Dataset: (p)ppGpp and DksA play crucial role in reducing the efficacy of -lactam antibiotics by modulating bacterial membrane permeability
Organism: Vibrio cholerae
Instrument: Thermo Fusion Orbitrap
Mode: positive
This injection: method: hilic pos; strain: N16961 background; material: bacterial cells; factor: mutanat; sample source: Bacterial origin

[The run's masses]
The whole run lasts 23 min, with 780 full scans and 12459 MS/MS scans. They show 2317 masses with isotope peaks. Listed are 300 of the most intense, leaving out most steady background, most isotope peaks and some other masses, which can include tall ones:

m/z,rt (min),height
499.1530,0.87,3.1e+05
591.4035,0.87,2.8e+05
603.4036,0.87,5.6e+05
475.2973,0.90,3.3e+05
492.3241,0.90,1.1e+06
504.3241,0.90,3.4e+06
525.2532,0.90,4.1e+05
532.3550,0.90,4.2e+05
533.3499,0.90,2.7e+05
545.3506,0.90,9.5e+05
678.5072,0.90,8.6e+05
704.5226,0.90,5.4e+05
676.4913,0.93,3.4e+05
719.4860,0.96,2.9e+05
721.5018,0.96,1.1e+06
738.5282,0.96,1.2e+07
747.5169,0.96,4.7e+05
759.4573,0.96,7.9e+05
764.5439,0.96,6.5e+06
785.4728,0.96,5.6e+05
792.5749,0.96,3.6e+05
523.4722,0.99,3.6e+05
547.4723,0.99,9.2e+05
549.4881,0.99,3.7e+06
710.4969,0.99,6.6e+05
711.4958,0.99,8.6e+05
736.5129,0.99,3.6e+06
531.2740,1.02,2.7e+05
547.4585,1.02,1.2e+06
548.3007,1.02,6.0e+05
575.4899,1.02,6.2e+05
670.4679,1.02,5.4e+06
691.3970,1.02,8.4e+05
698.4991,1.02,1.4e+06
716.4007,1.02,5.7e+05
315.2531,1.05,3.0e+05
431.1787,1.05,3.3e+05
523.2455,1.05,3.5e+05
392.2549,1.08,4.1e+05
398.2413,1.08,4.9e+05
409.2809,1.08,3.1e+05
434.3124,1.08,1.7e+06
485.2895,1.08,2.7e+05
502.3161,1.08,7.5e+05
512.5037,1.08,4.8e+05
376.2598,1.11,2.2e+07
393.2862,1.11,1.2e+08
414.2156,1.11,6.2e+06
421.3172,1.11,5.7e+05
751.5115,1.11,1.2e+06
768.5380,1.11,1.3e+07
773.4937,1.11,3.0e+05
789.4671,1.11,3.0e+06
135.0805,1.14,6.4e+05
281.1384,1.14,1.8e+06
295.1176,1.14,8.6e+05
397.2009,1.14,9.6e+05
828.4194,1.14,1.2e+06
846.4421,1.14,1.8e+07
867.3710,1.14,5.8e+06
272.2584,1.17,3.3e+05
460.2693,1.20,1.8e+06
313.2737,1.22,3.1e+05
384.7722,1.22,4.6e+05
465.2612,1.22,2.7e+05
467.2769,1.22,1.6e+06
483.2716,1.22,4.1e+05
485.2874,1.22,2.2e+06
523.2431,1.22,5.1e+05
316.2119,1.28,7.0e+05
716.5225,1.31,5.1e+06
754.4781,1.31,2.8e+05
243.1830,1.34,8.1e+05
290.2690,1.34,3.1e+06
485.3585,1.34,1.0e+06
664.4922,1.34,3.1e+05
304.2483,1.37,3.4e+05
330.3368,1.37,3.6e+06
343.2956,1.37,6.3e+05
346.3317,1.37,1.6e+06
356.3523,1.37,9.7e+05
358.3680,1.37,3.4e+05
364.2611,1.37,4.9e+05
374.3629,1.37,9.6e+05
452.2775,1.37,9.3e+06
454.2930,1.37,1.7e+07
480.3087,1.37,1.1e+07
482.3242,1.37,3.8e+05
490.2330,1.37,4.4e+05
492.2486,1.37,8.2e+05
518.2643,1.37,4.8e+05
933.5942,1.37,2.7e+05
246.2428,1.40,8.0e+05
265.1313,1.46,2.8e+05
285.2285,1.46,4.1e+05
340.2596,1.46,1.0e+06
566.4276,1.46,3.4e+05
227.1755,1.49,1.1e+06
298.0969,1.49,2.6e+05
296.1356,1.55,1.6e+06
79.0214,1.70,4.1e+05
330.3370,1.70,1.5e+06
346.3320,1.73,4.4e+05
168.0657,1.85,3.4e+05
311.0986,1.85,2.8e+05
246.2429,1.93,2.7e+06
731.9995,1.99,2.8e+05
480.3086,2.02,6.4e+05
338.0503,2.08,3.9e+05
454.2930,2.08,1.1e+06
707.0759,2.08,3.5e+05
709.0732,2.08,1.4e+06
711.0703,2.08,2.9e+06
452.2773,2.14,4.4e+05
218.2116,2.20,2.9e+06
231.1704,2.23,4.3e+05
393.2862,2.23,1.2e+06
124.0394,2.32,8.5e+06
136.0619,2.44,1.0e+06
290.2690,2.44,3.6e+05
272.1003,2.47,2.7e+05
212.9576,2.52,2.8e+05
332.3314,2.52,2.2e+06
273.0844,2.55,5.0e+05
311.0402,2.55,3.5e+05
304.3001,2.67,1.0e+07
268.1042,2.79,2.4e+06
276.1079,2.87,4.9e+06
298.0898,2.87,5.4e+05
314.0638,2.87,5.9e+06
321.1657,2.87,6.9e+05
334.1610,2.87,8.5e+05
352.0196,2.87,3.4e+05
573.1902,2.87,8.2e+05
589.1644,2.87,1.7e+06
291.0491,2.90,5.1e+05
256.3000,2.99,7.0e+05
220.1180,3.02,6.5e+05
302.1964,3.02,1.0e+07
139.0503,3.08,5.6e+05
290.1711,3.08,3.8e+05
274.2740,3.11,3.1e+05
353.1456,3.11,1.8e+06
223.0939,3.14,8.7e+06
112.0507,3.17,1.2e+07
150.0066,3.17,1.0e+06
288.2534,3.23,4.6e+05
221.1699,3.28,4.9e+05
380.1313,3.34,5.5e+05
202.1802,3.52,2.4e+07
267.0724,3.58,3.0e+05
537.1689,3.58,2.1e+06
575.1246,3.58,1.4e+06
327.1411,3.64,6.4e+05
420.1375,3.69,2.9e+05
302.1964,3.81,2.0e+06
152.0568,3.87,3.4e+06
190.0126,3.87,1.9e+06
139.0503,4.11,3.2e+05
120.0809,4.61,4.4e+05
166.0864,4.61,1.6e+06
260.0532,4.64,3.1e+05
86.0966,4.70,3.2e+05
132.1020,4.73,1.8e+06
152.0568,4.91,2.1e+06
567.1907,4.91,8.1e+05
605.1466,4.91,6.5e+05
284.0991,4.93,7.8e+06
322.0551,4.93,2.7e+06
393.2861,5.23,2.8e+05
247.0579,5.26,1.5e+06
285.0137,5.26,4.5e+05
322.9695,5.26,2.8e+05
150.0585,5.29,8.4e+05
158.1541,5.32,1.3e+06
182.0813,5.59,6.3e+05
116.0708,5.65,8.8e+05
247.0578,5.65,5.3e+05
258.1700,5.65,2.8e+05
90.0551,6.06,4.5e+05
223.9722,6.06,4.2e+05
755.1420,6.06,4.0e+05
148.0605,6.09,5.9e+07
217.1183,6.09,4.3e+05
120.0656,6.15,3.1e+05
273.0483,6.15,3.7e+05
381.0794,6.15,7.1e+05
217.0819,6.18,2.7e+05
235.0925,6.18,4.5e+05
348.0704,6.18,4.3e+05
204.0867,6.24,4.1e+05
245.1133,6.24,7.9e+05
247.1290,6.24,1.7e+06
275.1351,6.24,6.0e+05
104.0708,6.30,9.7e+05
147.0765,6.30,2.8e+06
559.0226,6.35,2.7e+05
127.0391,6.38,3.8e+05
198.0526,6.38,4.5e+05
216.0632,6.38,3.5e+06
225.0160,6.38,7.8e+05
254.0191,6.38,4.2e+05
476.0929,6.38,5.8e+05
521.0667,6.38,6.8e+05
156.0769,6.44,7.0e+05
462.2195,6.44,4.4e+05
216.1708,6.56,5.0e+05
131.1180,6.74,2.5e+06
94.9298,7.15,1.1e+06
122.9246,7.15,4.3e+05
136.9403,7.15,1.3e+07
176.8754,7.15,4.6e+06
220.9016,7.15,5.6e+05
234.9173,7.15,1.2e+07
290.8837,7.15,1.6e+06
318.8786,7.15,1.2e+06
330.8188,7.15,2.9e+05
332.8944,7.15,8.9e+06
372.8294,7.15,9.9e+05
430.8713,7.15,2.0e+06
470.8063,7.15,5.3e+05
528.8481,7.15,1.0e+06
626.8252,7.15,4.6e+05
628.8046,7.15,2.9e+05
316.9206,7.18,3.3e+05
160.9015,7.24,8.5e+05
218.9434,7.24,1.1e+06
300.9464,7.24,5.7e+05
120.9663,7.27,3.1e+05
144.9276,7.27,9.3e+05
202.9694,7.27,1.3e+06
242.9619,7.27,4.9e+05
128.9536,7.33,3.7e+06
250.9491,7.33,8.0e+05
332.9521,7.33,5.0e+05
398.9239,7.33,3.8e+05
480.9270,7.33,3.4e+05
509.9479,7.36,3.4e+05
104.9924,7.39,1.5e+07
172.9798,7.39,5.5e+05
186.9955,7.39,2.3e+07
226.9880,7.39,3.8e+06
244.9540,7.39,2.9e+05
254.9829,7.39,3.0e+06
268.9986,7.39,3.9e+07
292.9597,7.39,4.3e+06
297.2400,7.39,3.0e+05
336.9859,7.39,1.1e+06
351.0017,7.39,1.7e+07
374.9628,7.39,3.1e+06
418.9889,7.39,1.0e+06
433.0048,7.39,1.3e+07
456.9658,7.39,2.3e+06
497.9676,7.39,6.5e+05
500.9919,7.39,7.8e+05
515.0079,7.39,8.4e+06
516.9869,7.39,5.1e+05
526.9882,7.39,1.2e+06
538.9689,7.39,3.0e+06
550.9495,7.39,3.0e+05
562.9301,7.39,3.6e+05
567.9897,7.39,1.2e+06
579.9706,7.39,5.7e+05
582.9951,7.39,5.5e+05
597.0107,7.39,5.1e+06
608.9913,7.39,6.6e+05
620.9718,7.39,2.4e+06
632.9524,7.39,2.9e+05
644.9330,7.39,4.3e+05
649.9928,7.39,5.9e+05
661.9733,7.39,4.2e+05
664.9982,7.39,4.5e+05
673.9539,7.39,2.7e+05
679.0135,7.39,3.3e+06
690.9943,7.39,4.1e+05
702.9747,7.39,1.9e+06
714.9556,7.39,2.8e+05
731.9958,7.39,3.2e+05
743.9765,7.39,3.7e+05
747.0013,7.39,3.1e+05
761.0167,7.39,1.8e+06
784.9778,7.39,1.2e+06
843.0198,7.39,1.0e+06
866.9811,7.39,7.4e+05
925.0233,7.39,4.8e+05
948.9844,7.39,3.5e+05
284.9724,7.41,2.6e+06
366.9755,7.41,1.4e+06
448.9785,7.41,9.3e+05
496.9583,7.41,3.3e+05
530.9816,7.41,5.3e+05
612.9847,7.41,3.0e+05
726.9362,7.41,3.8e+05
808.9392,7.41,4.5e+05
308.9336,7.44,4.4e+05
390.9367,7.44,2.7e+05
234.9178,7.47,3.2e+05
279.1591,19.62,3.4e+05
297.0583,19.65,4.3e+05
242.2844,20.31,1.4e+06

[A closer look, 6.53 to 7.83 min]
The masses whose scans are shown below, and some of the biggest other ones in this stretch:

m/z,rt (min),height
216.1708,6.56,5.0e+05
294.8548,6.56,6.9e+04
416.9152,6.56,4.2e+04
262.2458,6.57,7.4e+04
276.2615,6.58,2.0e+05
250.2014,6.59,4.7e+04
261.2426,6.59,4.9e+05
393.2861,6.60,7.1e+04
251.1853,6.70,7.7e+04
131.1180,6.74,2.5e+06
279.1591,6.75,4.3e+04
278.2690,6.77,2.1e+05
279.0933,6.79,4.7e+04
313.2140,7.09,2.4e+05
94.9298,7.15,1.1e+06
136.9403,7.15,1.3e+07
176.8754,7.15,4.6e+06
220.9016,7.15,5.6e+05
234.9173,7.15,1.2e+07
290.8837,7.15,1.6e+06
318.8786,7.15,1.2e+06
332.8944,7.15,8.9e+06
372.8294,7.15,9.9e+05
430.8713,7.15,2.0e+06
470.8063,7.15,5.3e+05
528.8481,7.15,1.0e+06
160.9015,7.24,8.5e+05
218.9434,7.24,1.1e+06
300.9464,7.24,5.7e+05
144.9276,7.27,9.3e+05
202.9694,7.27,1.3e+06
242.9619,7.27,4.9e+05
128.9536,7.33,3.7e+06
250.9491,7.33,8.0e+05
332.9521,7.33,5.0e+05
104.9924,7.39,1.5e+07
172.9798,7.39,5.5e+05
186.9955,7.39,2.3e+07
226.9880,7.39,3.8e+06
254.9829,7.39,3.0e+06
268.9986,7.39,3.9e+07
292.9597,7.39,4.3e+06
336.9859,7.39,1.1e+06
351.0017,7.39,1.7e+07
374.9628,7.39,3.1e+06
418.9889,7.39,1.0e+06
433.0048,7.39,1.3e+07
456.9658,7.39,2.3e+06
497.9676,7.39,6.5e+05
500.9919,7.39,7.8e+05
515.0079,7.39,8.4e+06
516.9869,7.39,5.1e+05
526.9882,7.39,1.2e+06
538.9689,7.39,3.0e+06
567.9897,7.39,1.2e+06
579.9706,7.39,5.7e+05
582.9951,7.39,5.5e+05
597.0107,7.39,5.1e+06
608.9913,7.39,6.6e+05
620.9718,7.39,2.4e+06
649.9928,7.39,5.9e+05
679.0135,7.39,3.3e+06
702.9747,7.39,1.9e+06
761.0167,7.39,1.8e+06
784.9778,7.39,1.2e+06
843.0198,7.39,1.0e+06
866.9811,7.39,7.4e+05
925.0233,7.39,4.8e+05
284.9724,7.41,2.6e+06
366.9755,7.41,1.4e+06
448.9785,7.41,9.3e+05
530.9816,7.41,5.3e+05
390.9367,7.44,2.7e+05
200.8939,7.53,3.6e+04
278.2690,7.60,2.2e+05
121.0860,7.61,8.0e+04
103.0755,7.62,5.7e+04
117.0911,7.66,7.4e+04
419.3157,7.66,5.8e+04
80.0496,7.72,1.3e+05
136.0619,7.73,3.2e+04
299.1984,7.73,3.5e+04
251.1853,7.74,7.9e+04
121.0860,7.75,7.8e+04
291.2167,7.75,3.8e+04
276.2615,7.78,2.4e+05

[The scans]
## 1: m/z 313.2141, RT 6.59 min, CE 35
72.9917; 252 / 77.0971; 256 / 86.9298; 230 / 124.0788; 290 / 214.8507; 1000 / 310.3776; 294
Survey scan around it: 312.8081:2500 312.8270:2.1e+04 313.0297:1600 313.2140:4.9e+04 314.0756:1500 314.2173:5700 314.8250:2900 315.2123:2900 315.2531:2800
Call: Composition C16H34KO3+; not identified further. Another ion of the same compound would help confirm this. Much of the strong signal is not assigned to this ion.

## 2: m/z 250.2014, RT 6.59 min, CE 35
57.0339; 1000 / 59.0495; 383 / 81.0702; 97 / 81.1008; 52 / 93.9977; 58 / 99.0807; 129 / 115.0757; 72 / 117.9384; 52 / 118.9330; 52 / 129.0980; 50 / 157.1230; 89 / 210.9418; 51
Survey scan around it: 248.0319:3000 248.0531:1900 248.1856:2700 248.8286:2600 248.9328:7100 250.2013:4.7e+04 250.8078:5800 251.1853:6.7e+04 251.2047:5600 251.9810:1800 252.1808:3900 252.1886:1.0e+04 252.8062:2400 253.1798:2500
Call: Tentative composition C12H28NO4+. (p = 0.67).
Annotated peaks: 57.0339: C3H5O+ | 59.0495: C3H7O+ | 81.0702: C6H9+ | 99.0807: C6H11O+ | 115.0757: C6H11O2+ | 157.1230: C9H17O2+
Possible structures for C12H24O4 [M+NH4]+ (probability): 0.31 C=CCOCC(C)OCC(C)OCC(C)O | 0.05 2-[2-(2-prop-2-enoxypropoxy)propoxy]propan-1-ol, C=CCOC(C)COC(C)COC(C)CO | 0.64 not listed

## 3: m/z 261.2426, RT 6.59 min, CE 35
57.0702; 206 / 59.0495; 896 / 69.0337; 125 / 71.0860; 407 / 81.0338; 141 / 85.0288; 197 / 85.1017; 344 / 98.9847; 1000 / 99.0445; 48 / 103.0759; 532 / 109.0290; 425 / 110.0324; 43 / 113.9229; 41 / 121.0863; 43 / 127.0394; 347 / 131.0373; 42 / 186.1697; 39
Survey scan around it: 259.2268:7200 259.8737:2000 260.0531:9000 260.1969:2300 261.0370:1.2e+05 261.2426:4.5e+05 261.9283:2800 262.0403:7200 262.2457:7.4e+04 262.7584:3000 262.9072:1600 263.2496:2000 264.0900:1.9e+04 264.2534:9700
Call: Composition C15H33O3+; not identified further. (p = 0.98). Likely class: Organooxygen compounds.
Annotated peaks: 57.0702: C4H9+ | 59.0495: C3H7O+ | 69.0337: C4H5O+ | 71.0860: C5H11+ | 85.1017: C6H13+ | 103.0759: C5H11O2+ | 121.0863: C5H13O3+

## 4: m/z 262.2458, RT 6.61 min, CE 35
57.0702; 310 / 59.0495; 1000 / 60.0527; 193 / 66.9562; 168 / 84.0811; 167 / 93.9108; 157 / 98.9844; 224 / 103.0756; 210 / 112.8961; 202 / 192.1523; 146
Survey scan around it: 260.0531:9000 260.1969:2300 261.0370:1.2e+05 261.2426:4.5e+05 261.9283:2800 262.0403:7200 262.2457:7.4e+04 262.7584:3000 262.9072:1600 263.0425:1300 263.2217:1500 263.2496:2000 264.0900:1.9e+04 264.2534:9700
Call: Formula: undetermined. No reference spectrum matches.

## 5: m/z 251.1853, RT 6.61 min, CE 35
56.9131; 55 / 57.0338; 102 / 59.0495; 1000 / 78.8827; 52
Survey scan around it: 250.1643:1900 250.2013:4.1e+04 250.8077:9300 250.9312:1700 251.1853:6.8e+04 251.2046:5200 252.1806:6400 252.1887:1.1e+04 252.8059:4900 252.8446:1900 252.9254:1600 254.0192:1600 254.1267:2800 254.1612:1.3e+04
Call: [M+H]+ of C12H26O5; best candidate, uncertain: Tetrapropylene glycol, CC(O)COC(C)COC(C)COC(C)CO. (p = 0.56). Likely class: Organooxygen compounds.
Annotated peaks: 57.0338: C3H5O+ | 59.0495: C3H7O+
Possible structures for C12H26O5 [M+H]+ (probability): 0.56 Tetrapropylene glycol, CC(O)COC(C)COC(C)COC(C)CO | 0.09 CC(O)COC(C)COCC(C)OCC(C)O | 0.06 CCC(O)OC(C)COCC(C)OC(O)CC | 0.03 1-[2-[2-(2-hydroxypropoxy)propoxy]propoxy]propan-2-ol, CC(O)COCC(C)OCC(C)OCC(C)O | 0.26 not listed

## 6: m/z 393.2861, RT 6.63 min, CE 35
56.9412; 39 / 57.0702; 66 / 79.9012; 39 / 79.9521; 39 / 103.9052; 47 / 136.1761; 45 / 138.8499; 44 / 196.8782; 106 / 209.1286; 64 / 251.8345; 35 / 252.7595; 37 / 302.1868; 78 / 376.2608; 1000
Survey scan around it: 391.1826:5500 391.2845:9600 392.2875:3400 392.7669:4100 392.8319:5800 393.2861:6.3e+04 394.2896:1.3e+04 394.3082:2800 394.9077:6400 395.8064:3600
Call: Tentative composition C21H37N4O3+. This scan alone may not settle the call. (p = 0.79).
Annotated peaks: 57.0702: C4H9+ | 209.1286: C11H17N2O2+ | 376.2608: C21H34N3O3+ (loss of NH3)

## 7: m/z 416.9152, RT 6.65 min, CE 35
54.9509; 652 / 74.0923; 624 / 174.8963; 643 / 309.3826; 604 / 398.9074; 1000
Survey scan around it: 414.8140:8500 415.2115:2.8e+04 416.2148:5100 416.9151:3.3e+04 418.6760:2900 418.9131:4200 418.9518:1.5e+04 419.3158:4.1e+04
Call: Likely inorganic or metal-containing ion. (p = 0.65)

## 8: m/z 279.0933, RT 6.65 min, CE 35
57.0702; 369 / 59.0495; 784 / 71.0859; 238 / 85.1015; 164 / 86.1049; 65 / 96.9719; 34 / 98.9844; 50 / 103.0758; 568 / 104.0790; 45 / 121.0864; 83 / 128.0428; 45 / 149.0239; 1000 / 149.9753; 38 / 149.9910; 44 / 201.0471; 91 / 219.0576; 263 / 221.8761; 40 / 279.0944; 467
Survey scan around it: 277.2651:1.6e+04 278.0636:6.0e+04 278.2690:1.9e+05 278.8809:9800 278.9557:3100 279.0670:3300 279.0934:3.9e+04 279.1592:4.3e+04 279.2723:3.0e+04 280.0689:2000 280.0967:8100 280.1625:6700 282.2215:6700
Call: Tentative composition C18H16OP+. The spectrum may be mixed.

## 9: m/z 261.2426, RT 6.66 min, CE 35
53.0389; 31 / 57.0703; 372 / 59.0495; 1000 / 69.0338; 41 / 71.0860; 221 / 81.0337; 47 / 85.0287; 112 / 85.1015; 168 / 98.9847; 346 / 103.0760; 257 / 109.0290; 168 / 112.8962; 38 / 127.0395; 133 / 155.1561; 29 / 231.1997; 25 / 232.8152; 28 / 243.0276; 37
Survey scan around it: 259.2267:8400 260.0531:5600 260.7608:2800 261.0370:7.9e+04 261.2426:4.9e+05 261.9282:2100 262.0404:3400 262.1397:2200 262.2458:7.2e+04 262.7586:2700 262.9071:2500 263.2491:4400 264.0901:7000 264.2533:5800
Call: [M+H]+ of C15H32O3; a weak lead is 1-[2-(2-methoxyethoxy)ethoxy]decane, CCCCCCCCCCOCCOCCOC or something close to it. (p = 0.63). Likely class: Organooxygen compounds.
Annotated peaks: 57.0703: C4H9+ | 59.0495: C3H7O+ | 69.0338: C4H5O+ | 71.0860: C5H11+ | 85.1015: C6H13+ | 103.0760: C5H11O2+

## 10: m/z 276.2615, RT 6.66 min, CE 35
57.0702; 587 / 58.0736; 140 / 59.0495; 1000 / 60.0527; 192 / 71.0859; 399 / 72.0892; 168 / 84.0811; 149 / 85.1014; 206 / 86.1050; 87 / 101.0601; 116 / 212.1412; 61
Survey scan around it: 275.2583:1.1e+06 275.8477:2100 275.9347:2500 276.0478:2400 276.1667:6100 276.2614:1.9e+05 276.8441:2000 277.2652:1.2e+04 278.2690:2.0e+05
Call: Formula: undetermined. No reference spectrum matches.

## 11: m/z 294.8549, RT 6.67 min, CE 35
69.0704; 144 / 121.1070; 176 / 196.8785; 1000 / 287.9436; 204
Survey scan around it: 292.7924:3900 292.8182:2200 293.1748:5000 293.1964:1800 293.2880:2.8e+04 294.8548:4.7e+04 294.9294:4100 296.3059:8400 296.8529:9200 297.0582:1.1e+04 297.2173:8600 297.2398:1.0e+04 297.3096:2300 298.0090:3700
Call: Likely inorganic or metal-containing ion. (p = 0.65)

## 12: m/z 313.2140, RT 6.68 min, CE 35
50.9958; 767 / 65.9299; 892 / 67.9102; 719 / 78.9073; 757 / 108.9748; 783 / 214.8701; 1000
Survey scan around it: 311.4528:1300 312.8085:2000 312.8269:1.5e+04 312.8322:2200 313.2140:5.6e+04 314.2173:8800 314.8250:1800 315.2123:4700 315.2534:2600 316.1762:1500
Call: Composition C16H34KO3+; not identified further. Another ion of the same compound would help confirm this. Much of the strong signal is not assigned to this ion.

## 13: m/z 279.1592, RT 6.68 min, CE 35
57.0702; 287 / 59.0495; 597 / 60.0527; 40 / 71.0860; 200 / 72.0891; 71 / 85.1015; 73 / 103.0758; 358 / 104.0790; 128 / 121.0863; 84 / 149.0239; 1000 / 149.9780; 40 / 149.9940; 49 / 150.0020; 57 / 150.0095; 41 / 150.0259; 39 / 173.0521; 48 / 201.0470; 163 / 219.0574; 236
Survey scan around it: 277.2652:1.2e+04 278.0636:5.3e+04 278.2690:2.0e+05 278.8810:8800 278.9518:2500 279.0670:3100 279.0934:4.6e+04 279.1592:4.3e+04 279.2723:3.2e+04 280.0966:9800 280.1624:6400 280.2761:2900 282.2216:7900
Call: C16H23O4+; most likely C16H22O4 as [M+H]+. No structure assigned. (p = 0.86) Likely class: Benzene and substituted derivatives. The spectrum may be mixed.
Annotated peaks: 57.0702: C4H9+ | 59.0495: C3H7O+ | 71.0860: C5H11+ | 85.1015: C6H13+ | 103.0758: C5H11O2+ | 121.0863: C5H13O3+ | 149.0239: C8H5O3+
Possible structures for C16H22O4 [M+H]+ (probability): 0.04 Dibutyl phthalate, CCCCOC(=O)c1ccccc1C(=O)OCCCC | 0.04 Octyl hydrogen phthalate, CCCCCCCCOC(=O)c1ccccc1C(=O)O | 0.04 Diisobutyl phthalate, CC(C)COC(=O)c1ccccc1C(=O)OCC(C)C | 0.88 not listed

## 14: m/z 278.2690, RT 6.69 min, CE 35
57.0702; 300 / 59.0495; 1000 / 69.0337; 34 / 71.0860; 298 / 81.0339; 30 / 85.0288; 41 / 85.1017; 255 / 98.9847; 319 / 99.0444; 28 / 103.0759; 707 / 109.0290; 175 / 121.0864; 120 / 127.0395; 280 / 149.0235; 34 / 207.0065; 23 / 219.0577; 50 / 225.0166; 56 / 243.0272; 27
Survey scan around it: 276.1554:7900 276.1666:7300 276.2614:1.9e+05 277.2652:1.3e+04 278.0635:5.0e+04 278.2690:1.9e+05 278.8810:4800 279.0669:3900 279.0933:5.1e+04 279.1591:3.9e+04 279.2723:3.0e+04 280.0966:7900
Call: [M+NH4]+ of C15H32O3; a weak lead is 1-[2-(2-methoxyethoxy)ethoxy]decane, CCCCCCCCCCOCCOCCOC or something close to it. (p = 0.63).
Annotated peaks: 57.0702: C4H9+ | 59.0495: C3H7O+ | 71.0860: C5H11+ | 85.1017: C6H13+ | 103.0759: C5H11O2+ | 121.0864: C5H13O3+

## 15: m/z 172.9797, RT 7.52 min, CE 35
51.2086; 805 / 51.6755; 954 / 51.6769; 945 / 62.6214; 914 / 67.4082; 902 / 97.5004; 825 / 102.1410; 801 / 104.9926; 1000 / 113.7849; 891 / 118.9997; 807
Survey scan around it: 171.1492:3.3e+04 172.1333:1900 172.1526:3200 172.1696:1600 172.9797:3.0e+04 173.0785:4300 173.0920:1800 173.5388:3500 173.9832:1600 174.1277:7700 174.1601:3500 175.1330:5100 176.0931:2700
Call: Probably not a sample metabolite as such: salt cluster ion, C3H4O4Na3+. This scan alone may not settle the call. (p = 0.95)

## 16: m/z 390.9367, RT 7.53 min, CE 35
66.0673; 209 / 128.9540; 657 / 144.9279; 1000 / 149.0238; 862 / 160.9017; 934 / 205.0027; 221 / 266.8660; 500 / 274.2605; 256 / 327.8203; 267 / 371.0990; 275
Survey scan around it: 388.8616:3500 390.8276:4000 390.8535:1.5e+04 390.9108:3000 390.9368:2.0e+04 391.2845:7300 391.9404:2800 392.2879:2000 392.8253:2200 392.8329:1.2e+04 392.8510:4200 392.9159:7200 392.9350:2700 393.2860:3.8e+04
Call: Likely inorganic or metal-containing ion. (p = 0.80) The spectrum may be mixed.

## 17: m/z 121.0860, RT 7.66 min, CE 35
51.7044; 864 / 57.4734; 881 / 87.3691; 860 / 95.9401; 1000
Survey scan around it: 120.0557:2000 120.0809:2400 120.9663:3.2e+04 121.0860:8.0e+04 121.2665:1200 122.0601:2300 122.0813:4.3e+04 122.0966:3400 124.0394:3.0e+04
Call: Composition C5H13O3+; not identified further. This scan alone may not settle the call. Much of the strong signal is not assigned to this ion.

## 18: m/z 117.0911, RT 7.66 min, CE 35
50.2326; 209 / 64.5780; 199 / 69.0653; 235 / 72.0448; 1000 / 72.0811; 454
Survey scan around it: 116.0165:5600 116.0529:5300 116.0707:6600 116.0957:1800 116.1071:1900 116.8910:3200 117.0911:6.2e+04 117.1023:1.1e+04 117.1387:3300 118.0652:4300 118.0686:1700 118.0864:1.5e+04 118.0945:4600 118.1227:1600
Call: Tentative composition C6H13O2+. Much of the strong signal is not assigned to this ion.

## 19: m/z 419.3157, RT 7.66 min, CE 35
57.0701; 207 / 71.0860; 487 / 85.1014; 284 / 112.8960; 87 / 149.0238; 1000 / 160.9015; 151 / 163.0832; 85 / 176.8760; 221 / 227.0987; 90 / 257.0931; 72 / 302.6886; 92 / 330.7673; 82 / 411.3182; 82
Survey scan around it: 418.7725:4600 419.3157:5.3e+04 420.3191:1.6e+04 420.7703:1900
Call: C26H43O4+; most likely C26H42O4 as [M+H]+. No structure assigned. This scan alone may not settle the call. (p = 0.93).
Annotated peaks: 57.0701: C4H9+ | 71.0860: C5H11+ | 85.1014: C6H13+ | 149.0238: C8H5O3+

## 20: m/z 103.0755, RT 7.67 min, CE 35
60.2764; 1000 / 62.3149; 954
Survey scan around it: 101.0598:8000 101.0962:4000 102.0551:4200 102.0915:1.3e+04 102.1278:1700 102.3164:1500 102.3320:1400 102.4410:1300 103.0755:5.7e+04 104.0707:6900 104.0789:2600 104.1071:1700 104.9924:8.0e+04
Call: Tentative composition C5H11O2+. This scan alone may not settle the call. Much of the strong signal is not assigned to this ion.

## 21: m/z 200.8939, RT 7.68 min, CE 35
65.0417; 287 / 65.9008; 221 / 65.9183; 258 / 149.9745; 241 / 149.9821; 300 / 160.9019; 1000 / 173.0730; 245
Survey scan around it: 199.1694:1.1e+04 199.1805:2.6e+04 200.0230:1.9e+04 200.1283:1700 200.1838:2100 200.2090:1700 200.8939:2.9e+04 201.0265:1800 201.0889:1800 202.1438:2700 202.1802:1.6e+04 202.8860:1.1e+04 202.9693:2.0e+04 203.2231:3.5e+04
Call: Tentative composition C5Cl2NaOS+. This scan alone may not settle the call. Much of the strong signal is not assigned to this ion.

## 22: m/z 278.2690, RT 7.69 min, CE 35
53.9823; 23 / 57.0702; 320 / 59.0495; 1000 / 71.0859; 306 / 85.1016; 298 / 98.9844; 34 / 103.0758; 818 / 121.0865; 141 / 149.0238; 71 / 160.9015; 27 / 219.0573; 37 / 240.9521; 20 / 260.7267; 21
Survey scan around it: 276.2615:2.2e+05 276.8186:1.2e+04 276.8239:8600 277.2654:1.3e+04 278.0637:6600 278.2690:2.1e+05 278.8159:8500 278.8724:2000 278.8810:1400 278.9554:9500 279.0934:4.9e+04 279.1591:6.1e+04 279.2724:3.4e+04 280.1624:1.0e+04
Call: [M+NH4]+ of C15H32O3; a weak lead is 1-[2-(2-methoxyethoxy)ethoxy]decane, CCCCCCCCCCOCCOCCOC or something close to it. (p = 0.52).
Annotated peaks: 57.0702: C4H9+ | 59.0495: C3H7O+ | 71.0859: C5H11+ | 85.1016: C6H13+ | 103.0758: C5H11O2+ | 121.0865: C5H13O3+

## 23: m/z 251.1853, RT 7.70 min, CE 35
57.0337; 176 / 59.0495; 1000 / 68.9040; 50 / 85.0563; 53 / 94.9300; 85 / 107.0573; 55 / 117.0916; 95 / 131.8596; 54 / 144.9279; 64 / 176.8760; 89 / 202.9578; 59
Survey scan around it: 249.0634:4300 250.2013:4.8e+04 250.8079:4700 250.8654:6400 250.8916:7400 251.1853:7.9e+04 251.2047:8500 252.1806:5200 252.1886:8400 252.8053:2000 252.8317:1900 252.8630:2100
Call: [M+H]+ of C12H26O5; best candidate, uncertain: Tetrapropylene glycol, CC(O)COC(C)COC(C)COC(C)CO. This scan alone may not settle the call. (p = 0.59).
Annotated peaks: 57.0337: C3H5O+ | 59.0495: C3H7O+ | 117.0916: C6H13O2+
Possible structures for C12H26O5 [M+H]+ (probability): 0.59 Tetrapropylene glycol, CC(O)COC(C)COC(C)COC(C)CO | 0.04 CC(O)COC(C)COCC(C)OCC(C)O | 0.37 not listed

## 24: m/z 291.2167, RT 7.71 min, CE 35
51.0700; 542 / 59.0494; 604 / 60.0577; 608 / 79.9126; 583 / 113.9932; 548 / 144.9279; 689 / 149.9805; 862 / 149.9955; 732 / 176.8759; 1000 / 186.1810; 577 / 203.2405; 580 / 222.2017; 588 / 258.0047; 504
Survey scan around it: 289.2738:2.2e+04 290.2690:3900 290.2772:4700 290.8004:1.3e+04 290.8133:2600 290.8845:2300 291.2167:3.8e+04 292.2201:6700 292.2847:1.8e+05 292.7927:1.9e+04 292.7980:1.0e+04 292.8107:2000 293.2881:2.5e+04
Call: Tentative composition C15H31O5+. This scan alone may not settle the call. Much of the strong signal is not assigned to this ion.

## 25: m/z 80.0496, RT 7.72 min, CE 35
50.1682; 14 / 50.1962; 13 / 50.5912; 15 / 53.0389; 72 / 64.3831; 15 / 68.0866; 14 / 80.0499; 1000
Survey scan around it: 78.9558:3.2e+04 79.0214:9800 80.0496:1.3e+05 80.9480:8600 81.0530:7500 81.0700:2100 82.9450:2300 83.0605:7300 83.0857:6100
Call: Composition C5H6N+; not identified further. This scan alone may not settle the call. (p = 0.97).
Annotated peaks: 53.0389: C4H5+ (loss of HCN) | 80.0499: C5H6N+ (precursor)

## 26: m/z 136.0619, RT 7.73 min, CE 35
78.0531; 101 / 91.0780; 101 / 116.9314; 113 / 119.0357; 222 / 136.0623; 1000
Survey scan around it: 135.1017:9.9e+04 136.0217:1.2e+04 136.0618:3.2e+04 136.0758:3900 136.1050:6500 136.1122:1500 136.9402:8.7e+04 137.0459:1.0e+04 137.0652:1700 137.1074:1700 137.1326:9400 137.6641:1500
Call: Composition C5H6N5+; not identified further.

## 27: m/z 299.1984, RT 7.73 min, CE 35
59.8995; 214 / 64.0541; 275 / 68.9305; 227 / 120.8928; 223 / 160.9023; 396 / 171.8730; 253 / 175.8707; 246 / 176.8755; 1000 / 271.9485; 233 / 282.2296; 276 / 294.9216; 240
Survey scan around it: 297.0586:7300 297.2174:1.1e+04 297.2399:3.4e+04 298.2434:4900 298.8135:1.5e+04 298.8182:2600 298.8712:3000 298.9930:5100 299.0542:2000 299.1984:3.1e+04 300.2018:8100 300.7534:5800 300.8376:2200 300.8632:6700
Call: Composition C15H32KO3+; not identified further. Another ion of the same compound would help confirm this. Much of the strong signal is not assigned to this ion.

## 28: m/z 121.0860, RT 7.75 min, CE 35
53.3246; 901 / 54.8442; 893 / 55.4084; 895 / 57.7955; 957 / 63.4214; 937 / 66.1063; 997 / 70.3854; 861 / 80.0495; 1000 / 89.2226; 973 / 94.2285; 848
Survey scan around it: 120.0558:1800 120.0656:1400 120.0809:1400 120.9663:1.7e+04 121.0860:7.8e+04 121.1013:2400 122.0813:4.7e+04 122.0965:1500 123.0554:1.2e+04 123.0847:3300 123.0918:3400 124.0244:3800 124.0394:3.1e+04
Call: Composition C5H13O3+; not identified further. This scan alone may not settle the call. Much of the strong signal is not assigned to this ion.

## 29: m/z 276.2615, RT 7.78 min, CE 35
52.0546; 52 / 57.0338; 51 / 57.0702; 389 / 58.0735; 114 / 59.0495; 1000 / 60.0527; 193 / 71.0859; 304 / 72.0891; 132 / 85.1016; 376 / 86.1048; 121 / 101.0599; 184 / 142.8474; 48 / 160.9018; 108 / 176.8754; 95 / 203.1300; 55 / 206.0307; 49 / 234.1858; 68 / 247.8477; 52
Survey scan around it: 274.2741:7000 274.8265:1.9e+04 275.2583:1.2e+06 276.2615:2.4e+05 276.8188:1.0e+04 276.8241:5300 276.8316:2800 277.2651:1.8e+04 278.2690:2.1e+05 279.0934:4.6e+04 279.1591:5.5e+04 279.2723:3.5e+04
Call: C16H35O3+; most likely C16H34O3 as [M+H]+. No structure assigned. What was isolated is the M+1 isotope of that ion. (p = 0.92)

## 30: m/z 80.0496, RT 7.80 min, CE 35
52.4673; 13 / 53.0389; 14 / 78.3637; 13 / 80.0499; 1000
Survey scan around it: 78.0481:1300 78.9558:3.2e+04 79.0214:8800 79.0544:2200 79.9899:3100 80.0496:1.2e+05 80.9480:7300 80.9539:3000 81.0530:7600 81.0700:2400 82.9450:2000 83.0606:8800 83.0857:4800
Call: Composition C5H6N+; not identified further. This scan alone may not settle the call.

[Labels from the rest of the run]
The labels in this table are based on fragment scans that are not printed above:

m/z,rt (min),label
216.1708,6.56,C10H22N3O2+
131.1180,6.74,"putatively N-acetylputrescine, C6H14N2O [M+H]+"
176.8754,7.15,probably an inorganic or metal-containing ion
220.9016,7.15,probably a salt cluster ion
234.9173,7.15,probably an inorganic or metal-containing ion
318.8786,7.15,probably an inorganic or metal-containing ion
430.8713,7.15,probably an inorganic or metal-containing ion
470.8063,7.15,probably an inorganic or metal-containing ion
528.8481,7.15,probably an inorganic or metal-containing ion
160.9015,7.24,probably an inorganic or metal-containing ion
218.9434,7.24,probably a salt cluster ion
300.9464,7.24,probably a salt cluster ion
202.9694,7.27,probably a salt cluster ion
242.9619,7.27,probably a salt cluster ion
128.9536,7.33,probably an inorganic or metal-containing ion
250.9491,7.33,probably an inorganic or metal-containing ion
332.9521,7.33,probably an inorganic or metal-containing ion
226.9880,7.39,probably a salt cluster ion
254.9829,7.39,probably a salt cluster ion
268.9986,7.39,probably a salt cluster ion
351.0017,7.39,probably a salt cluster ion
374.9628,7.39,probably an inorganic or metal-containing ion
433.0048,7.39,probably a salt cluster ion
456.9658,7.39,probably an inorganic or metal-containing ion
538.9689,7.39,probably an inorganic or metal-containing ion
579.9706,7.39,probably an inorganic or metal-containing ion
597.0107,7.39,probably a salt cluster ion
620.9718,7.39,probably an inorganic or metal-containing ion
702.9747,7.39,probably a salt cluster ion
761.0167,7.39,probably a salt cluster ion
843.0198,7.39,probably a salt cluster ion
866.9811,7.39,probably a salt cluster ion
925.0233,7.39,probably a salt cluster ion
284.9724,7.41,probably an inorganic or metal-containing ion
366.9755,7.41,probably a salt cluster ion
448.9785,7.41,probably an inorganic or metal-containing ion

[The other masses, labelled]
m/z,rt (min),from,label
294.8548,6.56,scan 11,probably an inorganic or metal-containing ion
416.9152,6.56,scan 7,probably an inorganic or metal-containing ion
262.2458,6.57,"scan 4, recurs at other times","no label (perhaps background, or a peak's tail)"
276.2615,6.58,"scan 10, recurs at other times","no label (perhaps background, or a peak's tail)"
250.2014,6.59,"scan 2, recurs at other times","tentatively C12H28NO4+ (perhaps background, or a peak's tail)"
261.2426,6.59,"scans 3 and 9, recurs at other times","tentatively 1-[2-(2-methoxyethoxy)ethoxy]decane or an isomer, C15H32O3 [M+H]+, usually a lab contaminant (perhaps background, or a peak's tail)"
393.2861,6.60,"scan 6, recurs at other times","tentatively C21H37N4O3+ (perhaps background, or a peak's tail)"
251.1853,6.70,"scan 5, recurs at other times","tentatively Tetrapropylene glycol, C12H26O5 [M+H]+, usually a lab contaminant (perhaps background, or a peak's tail)"
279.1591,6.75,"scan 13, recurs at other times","probably C16H22O4 [M+H]+ (the spectrum may be mixed) (perhaps background, or a peak's tail)"
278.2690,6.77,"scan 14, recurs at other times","tentatively 1-[2-(2-methoxyethoxy)ethoxy]decane or an isomer, C15H32O3 [M+NH4]+, usually a lab contaminant (perhaps background, or a peak's tail)"
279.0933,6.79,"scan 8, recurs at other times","tentatively C18H16OP+ (the spectrum may be mixed) (perhaps background, or a peak's tail)"
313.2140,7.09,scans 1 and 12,probably C16H34KO3+ (the spectrum may be mixed)
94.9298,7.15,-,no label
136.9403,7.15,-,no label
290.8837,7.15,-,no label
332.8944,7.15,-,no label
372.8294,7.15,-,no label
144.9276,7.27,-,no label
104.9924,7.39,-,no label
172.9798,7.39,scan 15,probably a salt cluster ion
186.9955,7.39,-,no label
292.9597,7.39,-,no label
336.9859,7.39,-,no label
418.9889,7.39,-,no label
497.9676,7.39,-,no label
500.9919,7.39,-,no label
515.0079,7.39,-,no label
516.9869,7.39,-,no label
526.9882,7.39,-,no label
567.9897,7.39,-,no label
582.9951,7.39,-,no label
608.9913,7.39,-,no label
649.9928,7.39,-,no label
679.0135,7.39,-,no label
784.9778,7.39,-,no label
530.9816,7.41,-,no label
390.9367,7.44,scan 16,probably an inorganic or metal-containing ion
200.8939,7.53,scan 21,tentatively C5Cl2NaOS+ (the spectrum may be mixed)
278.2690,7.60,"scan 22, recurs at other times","tentatively 1-[2-(2-methoxyethoxy)ethoxy]decane or an isomer, C15H32O3 [M+NH4]+, usually a lab contaminant (perhaps background, or a peak's tail)"
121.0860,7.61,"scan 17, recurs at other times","probably C5H13O3+ (the spectrum may be mixed) (perhaps background, or a peak's tail)"
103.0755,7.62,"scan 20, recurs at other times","tentatively C5H11O2+ (the spectrum may be mixed) (perhaps background, or a peak's tail)"
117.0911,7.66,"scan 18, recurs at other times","tentatively C6H13O2+ (the spectrum may be mixed) (perhaps background, or a peak's tail)"
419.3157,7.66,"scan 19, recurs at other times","probably C26H42O4 [M+H]+ (perhaps background, or a peak's tail)"
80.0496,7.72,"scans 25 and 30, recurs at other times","probably C5H6N+ (perhaps background, or a peak's tail)"
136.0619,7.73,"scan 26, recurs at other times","probably C5H6N5+ (perhaps background, or a peak's tail)"
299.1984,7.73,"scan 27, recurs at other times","probably C15H32KO3+ (the spectrum may be mixed) (perhaps background, or a peak's tail)"
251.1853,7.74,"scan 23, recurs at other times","tentatively Tetrapropylene glycol, C12H26O5 [M+H]+, usually a lab contaminant (perhaps background, or a peak's tail)"
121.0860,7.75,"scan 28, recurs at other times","probably C5H13O3+ (the spectrum may be mixed) (perhaps background, or a peak's tail)"
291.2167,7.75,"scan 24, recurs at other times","tentatively C15H31O5+ (the spectrum may be mixed) (perhaps background, or a peak's tail)"
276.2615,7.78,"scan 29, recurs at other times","perhaps an isotope peak of C16H35O3+ (perhaps background, or a peak's tail)"